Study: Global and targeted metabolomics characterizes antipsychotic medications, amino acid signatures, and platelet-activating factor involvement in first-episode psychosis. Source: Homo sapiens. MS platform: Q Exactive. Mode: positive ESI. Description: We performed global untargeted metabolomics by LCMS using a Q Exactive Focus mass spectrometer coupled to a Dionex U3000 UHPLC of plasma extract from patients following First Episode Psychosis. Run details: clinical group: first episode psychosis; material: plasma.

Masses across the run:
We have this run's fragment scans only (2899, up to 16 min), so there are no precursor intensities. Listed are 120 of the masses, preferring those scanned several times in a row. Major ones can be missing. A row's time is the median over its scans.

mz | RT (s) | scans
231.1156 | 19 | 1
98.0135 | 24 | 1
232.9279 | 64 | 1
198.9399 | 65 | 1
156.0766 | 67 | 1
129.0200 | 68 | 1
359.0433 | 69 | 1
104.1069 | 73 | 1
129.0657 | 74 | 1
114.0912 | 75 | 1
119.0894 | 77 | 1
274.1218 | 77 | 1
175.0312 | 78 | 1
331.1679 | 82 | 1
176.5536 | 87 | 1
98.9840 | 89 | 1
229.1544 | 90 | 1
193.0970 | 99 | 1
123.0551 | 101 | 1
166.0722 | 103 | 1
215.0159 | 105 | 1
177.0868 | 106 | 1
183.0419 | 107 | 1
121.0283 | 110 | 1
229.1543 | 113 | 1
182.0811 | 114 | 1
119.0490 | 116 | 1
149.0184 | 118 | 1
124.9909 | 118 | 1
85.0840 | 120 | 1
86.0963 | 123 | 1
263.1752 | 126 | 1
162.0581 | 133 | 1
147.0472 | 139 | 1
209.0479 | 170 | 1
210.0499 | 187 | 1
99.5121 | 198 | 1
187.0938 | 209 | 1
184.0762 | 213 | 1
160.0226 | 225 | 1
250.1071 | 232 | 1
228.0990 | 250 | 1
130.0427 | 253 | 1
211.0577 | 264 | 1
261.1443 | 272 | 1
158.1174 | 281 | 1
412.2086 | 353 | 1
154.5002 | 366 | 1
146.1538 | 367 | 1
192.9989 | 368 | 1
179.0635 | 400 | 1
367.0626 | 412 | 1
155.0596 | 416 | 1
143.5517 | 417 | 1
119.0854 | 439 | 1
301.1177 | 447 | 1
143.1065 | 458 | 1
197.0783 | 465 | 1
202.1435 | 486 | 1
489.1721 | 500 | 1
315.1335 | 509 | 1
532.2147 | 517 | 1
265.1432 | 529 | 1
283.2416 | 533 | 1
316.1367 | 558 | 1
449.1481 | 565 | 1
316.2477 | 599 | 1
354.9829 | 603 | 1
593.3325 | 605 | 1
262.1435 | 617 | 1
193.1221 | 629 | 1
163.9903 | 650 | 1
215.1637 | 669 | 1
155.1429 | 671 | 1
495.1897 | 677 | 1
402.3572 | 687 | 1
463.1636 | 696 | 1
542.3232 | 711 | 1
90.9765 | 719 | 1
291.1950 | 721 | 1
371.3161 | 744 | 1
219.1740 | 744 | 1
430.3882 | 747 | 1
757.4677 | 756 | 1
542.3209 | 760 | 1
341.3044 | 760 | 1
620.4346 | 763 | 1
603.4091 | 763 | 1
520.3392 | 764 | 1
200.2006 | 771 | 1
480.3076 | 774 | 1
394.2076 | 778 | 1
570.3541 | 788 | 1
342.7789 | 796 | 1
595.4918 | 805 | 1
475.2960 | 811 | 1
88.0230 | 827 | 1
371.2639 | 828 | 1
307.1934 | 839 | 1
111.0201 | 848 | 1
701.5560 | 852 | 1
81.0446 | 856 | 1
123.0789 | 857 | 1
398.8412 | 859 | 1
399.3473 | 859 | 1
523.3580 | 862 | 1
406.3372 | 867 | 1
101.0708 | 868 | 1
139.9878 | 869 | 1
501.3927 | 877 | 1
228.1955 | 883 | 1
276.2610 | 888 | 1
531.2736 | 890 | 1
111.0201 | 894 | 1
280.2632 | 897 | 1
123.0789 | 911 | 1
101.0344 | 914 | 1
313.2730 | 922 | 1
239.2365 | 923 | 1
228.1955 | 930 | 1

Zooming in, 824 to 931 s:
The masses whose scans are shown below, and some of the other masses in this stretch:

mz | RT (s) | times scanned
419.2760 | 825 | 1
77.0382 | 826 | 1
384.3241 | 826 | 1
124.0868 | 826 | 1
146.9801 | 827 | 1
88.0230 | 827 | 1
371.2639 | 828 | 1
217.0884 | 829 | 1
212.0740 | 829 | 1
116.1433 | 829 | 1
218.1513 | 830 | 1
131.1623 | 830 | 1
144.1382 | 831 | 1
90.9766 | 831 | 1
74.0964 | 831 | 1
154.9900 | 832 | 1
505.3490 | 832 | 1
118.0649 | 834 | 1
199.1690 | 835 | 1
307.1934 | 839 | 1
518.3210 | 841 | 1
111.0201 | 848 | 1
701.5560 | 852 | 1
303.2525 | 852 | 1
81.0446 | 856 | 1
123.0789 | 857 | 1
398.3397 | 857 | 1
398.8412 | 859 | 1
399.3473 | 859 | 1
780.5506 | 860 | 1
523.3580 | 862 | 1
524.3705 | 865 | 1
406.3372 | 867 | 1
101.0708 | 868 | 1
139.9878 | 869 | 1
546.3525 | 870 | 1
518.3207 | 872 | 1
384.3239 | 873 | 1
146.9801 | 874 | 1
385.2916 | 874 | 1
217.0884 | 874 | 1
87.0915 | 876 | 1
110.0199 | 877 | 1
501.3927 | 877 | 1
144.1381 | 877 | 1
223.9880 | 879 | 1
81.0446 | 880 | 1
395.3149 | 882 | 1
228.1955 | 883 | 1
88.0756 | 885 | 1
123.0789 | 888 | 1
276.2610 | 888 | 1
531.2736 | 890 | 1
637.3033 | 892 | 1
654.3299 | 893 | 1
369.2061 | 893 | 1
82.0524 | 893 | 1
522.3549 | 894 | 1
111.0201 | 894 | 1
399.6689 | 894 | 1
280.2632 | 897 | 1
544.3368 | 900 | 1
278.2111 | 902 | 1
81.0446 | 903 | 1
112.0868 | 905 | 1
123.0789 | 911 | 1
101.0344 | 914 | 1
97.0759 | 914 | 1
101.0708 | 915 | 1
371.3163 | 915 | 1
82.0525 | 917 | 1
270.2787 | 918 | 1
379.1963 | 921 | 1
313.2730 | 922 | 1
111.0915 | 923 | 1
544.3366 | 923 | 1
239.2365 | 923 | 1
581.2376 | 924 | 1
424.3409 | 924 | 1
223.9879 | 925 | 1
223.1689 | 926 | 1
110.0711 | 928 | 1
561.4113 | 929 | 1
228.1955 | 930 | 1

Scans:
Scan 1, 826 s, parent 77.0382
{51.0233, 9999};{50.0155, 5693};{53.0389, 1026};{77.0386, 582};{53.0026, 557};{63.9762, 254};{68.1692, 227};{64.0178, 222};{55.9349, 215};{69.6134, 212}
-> Best ion formula, uncertain: C6H5+.
Fragment ions:
  m/z 50.0155 C4H2+•
  m/z 51.0233 C4H3+
  m/z 77.0386 C6H5+ (precursor)

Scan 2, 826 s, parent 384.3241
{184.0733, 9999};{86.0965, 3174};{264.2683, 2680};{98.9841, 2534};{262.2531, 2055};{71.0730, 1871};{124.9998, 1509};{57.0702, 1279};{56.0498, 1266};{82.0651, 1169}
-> Low-mass fragments fit 86.0965 C5H12N+, 82.0651 C5H8N+, 57.0702 C4H9+, 56.0498 C3H6N+.

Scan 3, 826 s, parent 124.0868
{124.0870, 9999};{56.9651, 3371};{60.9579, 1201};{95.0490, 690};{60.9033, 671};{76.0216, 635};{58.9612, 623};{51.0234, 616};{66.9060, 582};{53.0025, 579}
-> Best ion formula, uncertain: C6H10N3+.

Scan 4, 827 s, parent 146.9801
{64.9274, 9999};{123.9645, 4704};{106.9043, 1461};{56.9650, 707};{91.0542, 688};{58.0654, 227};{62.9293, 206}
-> Likely inorganic or metal-containing ion.

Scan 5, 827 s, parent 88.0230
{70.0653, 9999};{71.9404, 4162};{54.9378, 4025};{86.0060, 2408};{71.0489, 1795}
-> No annotation.

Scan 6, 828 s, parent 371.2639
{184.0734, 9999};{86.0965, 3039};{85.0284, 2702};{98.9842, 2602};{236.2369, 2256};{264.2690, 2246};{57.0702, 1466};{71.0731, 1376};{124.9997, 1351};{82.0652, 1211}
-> Low-mass fragments fit 86.0965 C5H12N+, 85.0284 C4H5O2+, 82.0652 C5H8N+, 57.0702 C4H9+.

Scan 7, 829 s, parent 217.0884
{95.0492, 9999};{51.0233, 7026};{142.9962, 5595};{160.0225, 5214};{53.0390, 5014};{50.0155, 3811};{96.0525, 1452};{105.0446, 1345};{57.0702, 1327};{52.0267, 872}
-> Low-mass fragments fit 95.0492 C6H7O+, 57.0702 C4H9+, 53.0390 C4H5+, 51.0233 C4H3+.

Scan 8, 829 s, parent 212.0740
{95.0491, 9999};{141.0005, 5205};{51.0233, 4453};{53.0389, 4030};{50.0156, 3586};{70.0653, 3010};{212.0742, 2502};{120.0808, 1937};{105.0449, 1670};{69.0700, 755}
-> Best ion formula, uncertain: C10H14NO2S+.
Fragment ions:
  m/z 50.0156 C4H2+•
  m/z 51.0233 C4H3+
  m/z 53.0389 C4H5+
  m/z 69.0700 C5H9+
  m/z 70.0653 C4H8N+
  m/z 95.0491 C6H7O+
  m/z 120.0808 C8H10N+
  m/z 141.0005 C6H5O2S+
  m/z 212.0742 C10H14NO2S+ (precursor)
Structure candidates for C10H13NO2S [M+H]+, most likely first:
  1-(benzenesulfonyl)pyrrolidine, O=S(=O)(c1ccccc1)N1CCCC1: 0.44
  none of these: 0.56

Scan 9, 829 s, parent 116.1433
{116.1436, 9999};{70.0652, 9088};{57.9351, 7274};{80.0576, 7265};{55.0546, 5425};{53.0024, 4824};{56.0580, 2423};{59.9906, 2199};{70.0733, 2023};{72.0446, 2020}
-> Unassigned.

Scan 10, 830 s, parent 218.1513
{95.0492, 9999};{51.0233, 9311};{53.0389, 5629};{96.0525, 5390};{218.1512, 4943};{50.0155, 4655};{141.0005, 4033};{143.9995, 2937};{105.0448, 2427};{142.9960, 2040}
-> Likely formula C12H21NO ([M+Na]+, ion C12H21NNaO+). Another ion of the same compound would help confirm this.
Fragment ions:
  m/z 50.0155 C4H2+•
  m/z 51.0233 C4H3+
  m/z 53.0389 C4H5+
  m/z 95.0492 C6H7O+
  m/z 218.1512 C12H21NNaO+ (precursor)

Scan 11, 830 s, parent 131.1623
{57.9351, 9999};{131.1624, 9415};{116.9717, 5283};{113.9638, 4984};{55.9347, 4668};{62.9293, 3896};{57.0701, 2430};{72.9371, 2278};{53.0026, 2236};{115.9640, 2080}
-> Likely inorganic or metal-containing ion.

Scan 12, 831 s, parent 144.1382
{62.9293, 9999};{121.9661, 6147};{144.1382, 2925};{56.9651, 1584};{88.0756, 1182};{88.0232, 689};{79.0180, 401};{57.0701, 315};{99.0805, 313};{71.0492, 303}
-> The ion is C8H18NO+. This scan alone may not settle the call. Some main peaks are unassigned, so the spectrum may be mixed.

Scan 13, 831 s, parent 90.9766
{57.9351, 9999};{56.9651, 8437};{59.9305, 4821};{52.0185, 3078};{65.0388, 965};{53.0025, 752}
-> Likely salt cluster ion.

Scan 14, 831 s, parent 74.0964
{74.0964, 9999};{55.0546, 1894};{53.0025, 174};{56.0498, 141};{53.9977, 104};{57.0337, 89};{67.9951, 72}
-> Best ion formula, uncertain: C4H12N+.

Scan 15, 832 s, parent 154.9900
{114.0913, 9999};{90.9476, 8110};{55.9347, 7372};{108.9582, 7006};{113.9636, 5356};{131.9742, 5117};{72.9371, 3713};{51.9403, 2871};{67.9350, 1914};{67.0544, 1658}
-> Likely inorganic or metal-containing ion.

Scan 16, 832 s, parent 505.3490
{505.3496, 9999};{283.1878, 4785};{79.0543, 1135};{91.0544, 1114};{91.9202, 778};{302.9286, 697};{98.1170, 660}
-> Best ion formula, uncertain: C28H50NaO6+.
Fragment ions:
  m/z 79.0543 C6H7+
  m/z 91.0544 C7H7+
  m/z 283.1878 C14H28NaO4+
  m/z 505.3496 C28H50NaO6+ (precursor)

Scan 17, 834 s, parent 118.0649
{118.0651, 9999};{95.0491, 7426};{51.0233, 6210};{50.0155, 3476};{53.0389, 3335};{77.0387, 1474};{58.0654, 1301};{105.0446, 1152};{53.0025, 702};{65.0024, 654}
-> The ion is C8H8N+.
Fragment ions:
  m/z 50.0155 C4H2+•
  m/z 51.0233 C4H3+
  m/z 53.0389 C4H5+
  m/z 77.0387 C6H5+
  m/z 118.0651 C8H8N+ (precursor)

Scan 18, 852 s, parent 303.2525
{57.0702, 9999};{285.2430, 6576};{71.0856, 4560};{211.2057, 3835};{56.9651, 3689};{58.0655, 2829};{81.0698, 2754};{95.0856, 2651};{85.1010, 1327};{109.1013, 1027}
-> Tentatively the lipid MG 14:0 (C17H34O4, [M+H]+).
Fragment ions:
  m/z 57.0702 C4H9+
  m/z 71.0856 C5H11+
  m/z 81.0698 C6H9+
  m/z 85.1010 C6H13+
  m/z 95.0856 C7H11+
  m/z 109.1013 C8H13+
  m/z 211.2057 C14H27O+
  m/z 285.2430 C17H33O3+

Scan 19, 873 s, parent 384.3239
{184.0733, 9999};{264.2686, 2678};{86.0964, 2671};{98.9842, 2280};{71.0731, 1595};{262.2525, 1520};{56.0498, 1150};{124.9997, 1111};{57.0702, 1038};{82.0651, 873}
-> Low-mass fragments fit 86.0964 C5H12N+, 82.0651 C5H8N+, 57.0702 C4H9+, 56.0498 C3H6N+.

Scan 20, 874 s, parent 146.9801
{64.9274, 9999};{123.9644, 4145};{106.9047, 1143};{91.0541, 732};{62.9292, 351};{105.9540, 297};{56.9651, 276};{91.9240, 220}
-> Likely inorganic or metal-containing ion.

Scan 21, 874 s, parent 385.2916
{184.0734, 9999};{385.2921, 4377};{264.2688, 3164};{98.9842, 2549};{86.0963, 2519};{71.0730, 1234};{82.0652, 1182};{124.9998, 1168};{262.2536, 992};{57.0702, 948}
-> Low-mass fragments fit 86.0963 C5H12N+, 82.0652 C5H8N+, 57.0702 C4H9+.

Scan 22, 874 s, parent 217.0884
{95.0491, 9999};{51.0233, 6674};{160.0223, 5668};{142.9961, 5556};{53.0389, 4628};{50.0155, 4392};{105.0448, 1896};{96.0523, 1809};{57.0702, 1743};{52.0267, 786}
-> Low-mass fragments fit 95.0491 C6H7O+, 57.0702 C4H9+, 53.0389 C4H5+, 51.0233 C4H3+.

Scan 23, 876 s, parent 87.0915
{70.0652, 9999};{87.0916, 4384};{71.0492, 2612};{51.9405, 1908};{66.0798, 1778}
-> Likely formula C4H10N2 ([M+H]+, ion C4H11N2+). This scan alone may not settle the call.
Fragment ions:
  m/z 70.0652 C4H8N+
  m/z 87.0916 C4H11N2+ (precursor)
Structure candidates, most likely first:
  Piperazine, C1CNCCN1 as [M+H]+: 0.23
  Butyronitrile, CCCC#N as [M+NH4]+: 0.04
  3-iminobutan-2-amine, CC(=N)C(C)N as [M+H]+: 0.03
  none of these: 0.70

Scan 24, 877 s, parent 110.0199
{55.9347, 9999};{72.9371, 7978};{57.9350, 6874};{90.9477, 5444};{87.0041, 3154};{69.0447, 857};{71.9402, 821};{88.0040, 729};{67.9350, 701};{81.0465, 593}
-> Likely inorganic or metal-containing ion.

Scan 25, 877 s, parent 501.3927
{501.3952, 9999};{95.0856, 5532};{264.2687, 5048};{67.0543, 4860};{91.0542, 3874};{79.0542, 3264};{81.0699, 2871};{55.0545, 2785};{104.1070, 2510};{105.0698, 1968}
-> Low-mass fragments fit 105.0698 C8H9+, 104.1070 C5H14NO+, 95.0856 C7H11+, 91.0542 C7H7+, 81.0699 C6H9+, 79.0542 C6H7+, 67.0543 C5H7+, 55.0545 C4H7+. Commonly read as 104.1070 (choline), 91.0542 (benzyl or tropylium), though other structures fit.

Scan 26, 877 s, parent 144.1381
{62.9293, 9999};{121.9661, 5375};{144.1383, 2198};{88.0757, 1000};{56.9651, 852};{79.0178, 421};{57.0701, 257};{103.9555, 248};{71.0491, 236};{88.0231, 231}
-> Best ion formula, uncertain: C8H18NO+. The call may need more than this one scan. Some main peaks are unassigned, so the spectrum may be mixed.

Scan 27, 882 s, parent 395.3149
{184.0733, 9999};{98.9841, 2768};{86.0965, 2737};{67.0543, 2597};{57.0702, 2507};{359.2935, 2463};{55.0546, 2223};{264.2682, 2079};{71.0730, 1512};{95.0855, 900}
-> Mass differences fit 2 H2O to 359.2935. Low-mass fragments fit 95.0855 C7H11+, 86.0965 C5H12N+, 67.0543 C5H7+, 57.0702 C4H9+, 55.0546 C4H7+.

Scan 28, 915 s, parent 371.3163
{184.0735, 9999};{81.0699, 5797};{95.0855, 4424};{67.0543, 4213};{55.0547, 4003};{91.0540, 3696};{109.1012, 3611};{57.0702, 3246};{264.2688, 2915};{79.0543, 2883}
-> Low-mass fragments fit 109.1012 C8H13+, 95.0855 C7H11+, 91.0540 C7H7+, 81.0699 C6H9+, 79.0543 C6H7+, 67.0543 C5H7+, 57.0702 C4H9+, 55.0547 C4H7+. Commonly read as 91.0540 (benzyl or tropylium), though other structures fit. Candidate ion formulas, none certain: C23H39N4+ 0.25.

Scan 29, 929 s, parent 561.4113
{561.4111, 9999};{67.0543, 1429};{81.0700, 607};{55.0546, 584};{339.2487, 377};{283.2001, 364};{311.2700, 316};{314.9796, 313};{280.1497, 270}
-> Low-mass fragments fit 81.0700 C6H9+, 67.0543 C5H7+, 55.0546 C4H7+.

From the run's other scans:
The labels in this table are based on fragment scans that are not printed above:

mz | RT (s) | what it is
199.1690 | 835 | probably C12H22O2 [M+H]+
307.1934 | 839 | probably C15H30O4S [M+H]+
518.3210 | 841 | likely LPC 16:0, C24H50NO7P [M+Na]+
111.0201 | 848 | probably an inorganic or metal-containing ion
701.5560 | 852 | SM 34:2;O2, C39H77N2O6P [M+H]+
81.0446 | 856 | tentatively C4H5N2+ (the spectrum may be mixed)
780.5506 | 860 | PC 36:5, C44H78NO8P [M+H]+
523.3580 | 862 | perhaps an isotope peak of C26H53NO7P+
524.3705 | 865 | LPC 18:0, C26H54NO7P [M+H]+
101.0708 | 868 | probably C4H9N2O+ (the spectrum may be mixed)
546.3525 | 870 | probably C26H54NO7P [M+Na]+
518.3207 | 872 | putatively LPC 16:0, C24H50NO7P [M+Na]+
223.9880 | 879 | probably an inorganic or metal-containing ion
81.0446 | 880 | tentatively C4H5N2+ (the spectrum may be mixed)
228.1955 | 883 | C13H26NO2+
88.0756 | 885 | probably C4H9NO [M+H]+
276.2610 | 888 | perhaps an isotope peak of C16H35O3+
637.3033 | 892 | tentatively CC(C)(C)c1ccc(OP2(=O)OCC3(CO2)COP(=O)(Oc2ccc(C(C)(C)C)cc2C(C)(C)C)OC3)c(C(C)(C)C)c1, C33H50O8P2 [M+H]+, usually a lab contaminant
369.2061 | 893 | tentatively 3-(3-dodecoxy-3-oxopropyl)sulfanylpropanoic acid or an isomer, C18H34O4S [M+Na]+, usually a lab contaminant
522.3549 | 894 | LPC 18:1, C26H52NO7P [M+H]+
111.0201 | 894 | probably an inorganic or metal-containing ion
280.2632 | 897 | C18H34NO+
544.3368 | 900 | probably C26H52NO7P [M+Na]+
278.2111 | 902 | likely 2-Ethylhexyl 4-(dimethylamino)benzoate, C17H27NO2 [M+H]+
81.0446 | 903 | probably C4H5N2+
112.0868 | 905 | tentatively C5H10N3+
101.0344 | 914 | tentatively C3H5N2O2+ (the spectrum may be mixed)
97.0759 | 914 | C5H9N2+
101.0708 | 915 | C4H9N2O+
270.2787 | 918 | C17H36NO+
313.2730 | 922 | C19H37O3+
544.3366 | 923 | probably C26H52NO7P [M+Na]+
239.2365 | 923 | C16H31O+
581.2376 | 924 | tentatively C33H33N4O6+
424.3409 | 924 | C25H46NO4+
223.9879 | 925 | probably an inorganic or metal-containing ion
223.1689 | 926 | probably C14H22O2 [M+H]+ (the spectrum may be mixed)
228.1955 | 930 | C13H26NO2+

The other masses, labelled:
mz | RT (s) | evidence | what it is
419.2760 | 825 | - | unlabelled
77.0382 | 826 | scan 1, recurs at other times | tentatively C6H5+ (perhaps background, or a peak's tail)
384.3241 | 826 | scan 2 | unlabelled
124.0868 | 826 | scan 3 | tentatively C6H10N3+
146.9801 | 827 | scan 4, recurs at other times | probably an inorganic or metal-containing ion (perhaps background, or a peak's tail)
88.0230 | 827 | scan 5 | unlabelled
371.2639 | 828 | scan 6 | unlabelled
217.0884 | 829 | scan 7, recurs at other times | unlabelled (perhaps background, or a peak's tail)
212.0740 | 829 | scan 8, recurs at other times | tentatively C10H14NO2S+ (perhaps background, or a peak's tail)
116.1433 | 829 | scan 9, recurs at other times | unlabelled (perhaps background, or a peak's tail)
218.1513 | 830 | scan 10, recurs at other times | probably C12H21NO [M+Na]+ (perhaps background, or a peak's tail)
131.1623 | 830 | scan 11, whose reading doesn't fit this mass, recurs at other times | unlabelled (perhaps background, or a peak's tail)
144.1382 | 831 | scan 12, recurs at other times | probably C8H18NO+ (the spectrum may be mixed) (perhaps background, or a peak's tail)
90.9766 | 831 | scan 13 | probably a salt cluster ion
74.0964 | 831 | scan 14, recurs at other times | tentatively C4H12N+ (perhaps background, or a peak's tail)
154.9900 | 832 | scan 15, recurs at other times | probably an inorganic or metal-containing ion (perhaps background, or a peak's tail)
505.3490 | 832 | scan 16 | tentatively C28H50NaO6+
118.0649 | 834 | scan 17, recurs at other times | C8H8N+ (perhaps background, or a peak's tail)
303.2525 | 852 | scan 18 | tentatively MG 14:0, C17H34O4 [M+H]+
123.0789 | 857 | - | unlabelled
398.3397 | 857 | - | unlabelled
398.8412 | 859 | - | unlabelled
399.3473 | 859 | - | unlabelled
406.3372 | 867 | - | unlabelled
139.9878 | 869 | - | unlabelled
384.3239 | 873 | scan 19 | unlabelled
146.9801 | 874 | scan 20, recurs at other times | probably an inorganic or metal-containing ion (perhaps background, or a peak's tail)
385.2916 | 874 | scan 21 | unlabelled
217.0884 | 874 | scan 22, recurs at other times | unlabelled (perhaps background, or a peak's tail)
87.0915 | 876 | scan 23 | probably C4H10N2 [M+H]+
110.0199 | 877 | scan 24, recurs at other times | probably an inorganic or metal-containing ion (perhaps background, or a peak's tail)
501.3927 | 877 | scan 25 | unlabelled
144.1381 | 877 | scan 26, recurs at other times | tentatively C8H18NO+ (the spectrum may be mixed) (perhaps background, or a peak's tail)
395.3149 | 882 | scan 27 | unlabelled
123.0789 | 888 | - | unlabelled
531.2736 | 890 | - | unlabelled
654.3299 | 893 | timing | probably [M+NH4]+ of the molecule that gives 637.3033 (C33H50O8P2), usually a lab contaminant
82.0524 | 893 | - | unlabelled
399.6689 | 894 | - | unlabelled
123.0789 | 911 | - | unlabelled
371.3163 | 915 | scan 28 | unlabelled
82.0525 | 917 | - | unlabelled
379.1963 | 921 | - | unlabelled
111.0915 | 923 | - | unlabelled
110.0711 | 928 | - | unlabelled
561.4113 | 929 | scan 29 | unlabelled

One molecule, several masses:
- At 892 s, 2 masses probably come from one molecule, tentatively CC(C)(C)c1ccc(OP2(=O)OCC3(CO2)COP(=O)(Oc2ccc(C(C)(C)C)cc2C(C)(C)C)OC3)c(C(C)(C)C)c1 (C33H50O8P2), usually a lab contaminant: 637.3033 [M+H]+ and 654.3299 [M+NH4]+.